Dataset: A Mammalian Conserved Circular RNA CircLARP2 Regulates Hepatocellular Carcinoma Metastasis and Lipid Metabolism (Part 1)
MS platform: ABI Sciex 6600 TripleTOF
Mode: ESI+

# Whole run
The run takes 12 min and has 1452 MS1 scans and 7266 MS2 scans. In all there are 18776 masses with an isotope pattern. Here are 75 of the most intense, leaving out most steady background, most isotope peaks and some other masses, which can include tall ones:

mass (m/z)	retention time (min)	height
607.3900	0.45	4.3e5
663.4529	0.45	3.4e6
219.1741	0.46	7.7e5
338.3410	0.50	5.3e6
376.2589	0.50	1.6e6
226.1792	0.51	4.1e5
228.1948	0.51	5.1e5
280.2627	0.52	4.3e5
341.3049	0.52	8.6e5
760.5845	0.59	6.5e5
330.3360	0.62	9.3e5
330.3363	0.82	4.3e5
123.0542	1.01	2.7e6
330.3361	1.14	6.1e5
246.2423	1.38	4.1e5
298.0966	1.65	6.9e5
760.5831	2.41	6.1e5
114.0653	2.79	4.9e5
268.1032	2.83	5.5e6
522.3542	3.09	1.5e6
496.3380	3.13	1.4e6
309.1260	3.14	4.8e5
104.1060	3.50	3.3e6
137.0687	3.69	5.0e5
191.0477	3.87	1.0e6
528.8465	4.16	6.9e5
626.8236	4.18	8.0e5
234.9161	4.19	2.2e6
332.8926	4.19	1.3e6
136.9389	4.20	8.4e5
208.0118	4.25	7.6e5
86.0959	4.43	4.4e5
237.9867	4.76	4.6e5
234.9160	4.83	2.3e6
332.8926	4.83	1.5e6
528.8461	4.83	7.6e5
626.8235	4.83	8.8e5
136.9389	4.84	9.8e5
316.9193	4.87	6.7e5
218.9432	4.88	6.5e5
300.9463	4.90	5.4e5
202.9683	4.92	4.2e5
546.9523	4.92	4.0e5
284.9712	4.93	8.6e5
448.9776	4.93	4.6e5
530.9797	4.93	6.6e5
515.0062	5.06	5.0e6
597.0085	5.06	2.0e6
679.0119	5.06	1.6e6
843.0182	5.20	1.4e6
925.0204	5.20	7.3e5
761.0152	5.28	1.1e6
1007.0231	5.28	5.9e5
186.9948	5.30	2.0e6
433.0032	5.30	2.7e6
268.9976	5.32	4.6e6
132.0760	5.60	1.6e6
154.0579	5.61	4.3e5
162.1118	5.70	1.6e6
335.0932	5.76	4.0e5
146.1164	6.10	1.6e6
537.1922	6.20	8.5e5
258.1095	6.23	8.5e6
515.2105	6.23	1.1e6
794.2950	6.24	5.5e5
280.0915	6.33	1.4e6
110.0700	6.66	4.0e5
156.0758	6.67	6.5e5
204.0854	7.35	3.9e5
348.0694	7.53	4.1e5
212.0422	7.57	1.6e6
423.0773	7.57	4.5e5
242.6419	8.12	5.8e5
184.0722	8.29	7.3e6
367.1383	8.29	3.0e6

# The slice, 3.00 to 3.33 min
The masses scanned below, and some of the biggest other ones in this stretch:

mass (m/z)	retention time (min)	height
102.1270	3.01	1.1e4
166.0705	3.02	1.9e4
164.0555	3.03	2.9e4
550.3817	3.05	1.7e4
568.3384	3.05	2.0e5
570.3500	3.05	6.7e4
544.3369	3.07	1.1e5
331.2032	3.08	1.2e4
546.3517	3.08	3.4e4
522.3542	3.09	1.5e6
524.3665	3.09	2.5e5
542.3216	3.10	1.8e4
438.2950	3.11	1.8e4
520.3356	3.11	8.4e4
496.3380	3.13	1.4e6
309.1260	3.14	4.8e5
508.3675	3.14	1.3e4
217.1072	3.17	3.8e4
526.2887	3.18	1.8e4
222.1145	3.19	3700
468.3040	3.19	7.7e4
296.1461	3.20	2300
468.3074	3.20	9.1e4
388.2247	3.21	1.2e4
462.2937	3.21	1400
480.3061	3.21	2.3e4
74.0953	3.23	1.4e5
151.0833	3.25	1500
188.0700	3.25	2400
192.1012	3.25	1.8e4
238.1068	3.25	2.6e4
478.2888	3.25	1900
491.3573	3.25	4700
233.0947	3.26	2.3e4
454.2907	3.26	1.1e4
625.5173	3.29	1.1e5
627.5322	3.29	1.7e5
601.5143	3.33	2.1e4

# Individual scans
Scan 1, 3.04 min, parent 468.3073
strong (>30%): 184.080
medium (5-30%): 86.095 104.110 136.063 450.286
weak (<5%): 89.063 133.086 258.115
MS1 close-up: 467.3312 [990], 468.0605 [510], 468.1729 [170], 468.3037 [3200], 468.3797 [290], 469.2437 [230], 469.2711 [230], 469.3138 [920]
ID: The ion is C22H47NO7P+.

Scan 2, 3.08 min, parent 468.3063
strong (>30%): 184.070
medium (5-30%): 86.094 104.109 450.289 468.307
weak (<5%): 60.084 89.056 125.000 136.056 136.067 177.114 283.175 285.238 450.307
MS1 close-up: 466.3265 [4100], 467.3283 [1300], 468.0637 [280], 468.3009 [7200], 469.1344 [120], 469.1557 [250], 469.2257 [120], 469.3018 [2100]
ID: The ion is C22H47NO7P+. A better scan would help confirm this.

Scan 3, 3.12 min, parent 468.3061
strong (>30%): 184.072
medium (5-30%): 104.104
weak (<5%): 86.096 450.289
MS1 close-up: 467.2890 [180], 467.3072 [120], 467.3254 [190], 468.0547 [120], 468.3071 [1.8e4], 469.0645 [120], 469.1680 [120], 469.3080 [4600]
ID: The ion is C22H47NO7P+. (p = 1.00).
Assigned peaks: 184.072 = C5H15NO4P+

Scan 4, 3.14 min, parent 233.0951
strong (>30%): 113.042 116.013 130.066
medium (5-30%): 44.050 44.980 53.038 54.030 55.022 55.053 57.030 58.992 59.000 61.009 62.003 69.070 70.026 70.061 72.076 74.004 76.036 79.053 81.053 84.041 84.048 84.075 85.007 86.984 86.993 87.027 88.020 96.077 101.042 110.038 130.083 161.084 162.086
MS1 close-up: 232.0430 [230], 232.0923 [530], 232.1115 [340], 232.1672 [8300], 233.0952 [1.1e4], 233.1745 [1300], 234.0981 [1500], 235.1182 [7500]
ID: Ion formula probably C9H17N2O3S+. (p = 0.83).
Assigned peaks: 130.066 = C9H8N+; 113.042 = C6H9S+; 101.042 = C5H9S+; 87.027 = C4H7S+; 79.053 = C6H7+; 69.070 = C5H9+; 62.003 = C4N+; 61.009 = C2H5S+; 55.053 = C4H7+; 53.038 = C4H5+; 44.980 = CHS+; 44.050 = C2H6N+

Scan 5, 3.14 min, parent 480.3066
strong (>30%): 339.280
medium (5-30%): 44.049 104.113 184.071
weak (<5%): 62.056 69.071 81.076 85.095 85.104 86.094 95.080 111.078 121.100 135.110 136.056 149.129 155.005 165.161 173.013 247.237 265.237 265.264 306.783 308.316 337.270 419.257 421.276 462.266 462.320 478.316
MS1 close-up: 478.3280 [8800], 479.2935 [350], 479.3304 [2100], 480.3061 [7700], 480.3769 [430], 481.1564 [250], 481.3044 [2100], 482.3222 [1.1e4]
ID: Ion formula probably C23H47NO7P+. (p = 0.80). Class: Glycerophospholipids.
Assigned peaks: 44.049 = C2H6N+

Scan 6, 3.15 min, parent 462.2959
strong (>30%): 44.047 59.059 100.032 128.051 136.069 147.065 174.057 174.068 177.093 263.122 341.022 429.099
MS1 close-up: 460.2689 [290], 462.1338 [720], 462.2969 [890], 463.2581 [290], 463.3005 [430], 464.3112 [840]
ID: Ion formula probably C23H45NO6P+. This ion alone may not settle the call.

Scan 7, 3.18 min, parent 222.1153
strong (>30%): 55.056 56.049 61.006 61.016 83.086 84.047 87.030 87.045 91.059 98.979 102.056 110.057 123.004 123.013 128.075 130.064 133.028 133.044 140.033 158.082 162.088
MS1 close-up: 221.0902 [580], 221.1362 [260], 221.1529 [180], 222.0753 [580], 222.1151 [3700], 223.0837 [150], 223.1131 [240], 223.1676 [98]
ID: Ion formula probably C9H20NO3S+. Much of the strong signal is not assigned to this ion.

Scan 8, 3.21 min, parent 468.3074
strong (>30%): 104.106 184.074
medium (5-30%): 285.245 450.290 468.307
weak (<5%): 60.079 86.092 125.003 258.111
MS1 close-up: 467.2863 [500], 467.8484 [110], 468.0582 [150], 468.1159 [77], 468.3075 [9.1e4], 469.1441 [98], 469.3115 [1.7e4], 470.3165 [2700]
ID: lysophosphatidylcholine; LPC 14:0; C22H46NO7P; [M+H]+.
Assigned peaks: 468.307 = precursor; 104.106 = C5H14NO+

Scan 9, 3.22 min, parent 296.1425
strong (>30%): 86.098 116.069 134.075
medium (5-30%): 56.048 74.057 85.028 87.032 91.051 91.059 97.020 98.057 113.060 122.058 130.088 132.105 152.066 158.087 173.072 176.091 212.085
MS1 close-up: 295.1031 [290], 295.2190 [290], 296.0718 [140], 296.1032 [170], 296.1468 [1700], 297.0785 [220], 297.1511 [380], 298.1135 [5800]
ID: Low-mass fragments fit 116.069 C5H10NO2+, 86.098 C5H12N+, 56.048 C3H6N+. Often a marker: 86.098 (leucine or isoleucine immonium); isomers are possible. Ranked ion formulas (unconfirmed): C14H22N3O2S+ 0.13.

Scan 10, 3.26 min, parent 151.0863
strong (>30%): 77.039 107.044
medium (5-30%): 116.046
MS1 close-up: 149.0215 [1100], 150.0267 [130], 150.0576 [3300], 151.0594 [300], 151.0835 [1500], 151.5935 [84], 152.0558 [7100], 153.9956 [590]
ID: Ion formula probably C8H11N2O+. Much of the strong signal is not assigned to this ion.

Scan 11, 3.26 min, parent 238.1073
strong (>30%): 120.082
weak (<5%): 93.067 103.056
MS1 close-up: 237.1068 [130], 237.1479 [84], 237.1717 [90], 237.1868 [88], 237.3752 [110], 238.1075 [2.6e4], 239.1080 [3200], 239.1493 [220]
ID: C12H15NO4, seen as [M+H]+; assigned to N-lactoyl-phenylalanine, CC(O)C(=O)NC(Cc1ccccc1)C(=O)O. (p = 0.92).
Assigned peaks: 120.082 = C8H10N+ phenylalanine immonium
Possible structures for C12H15NO4 [M+H]+ (probability): N-lactoyl-phenylalanine, CC(O)C(=O)NC(Cc1ccccc1)C(=O)O, p=0.92; none of these, p=0.08

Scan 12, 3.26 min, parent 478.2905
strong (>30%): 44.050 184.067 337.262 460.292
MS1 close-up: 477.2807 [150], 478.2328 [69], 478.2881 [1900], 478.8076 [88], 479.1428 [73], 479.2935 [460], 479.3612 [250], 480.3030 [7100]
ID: A weak lead: LPE 18:2, C23H44NO7P, [M+H]+. A better scan would help confirm this. (p = 0.67).
Assigned peaks: 44.050 = C2H6N+

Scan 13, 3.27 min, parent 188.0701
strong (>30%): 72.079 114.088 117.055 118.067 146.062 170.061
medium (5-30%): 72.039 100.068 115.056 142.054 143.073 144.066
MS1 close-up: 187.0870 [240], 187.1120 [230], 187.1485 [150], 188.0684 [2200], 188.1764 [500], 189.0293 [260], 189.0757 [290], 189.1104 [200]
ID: The ion is C11H10NO2+. Much of the strong signal is not assigned to this ion.

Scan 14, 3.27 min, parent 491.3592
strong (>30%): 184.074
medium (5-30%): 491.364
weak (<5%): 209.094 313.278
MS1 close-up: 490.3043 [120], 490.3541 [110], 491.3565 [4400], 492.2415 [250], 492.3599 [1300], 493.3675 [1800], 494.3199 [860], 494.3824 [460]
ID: Ion formula probably C25H52N2O5P+. This ion alone may not settle the call. (p = 0.68)

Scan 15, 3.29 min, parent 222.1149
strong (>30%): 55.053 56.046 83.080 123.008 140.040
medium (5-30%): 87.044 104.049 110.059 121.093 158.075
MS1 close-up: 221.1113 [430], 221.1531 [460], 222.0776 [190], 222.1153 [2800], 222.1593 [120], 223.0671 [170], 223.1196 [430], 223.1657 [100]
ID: Ion formula probably C9H20NO3S+.

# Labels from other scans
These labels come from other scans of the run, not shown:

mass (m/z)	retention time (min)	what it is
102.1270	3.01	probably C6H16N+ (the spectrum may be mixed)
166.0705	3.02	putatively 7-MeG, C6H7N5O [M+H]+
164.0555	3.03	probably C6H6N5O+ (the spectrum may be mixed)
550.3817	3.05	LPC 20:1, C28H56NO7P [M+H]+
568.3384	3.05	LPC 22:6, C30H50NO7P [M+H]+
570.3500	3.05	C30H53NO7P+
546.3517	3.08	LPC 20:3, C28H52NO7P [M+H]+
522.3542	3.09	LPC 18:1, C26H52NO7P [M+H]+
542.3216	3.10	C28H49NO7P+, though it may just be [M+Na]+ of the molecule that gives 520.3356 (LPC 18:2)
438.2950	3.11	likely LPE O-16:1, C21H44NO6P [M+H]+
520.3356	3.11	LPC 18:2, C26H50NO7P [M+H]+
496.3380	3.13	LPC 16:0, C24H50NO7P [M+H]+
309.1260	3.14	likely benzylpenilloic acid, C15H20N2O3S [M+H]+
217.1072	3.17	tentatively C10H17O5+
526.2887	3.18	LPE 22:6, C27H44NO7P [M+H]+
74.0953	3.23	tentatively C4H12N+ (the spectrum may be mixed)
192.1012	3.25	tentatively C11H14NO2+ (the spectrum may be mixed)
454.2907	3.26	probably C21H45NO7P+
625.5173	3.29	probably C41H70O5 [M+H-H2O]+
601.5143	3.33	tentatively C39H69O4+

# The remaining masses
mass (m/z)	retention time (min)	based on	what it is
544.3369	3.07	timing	probably [M+Na]+ of the molecule that gives 522.3542 (LPC 18:1)
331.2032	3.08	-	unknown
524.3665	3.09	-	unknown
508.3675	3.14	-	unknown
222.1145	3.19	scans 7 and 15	tentatively C9H20NO3S+ (the spectrum may be mixed)
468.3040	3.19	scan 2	probably C22H47NO7P+
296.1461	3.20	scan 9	unknown
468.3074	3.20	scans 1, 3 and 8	LPC 14:0, C22H46NO7P [M+H]+
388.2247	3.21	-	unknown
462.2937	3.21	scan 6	tentatively C23H45NO6P+
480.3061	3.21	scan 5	tentatively C23H47NO7P+
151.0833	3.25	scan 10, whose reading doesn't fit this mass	unknown
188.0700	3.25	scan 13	probably C11H10NO2+ (the spectrum may be mixed)
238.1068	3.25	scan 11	N-lactoyl-phenylalanine, C12H15NO4 [M+H]+
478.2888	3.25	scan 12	tentatively LPE 18:2, C23H44NO7P [M+H]+
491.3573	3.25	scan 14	tentatively C25H52N2O5P+
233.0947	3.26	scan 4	tentatively C9H17N2O3S+
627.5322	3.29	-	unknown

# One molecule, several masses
- At 3.09 min, 2 masses probably come from one molecule, LPC 18:1 (C26H52NO7P): 522.3542 [M+H]+ and 544.3369 [M+Na]+.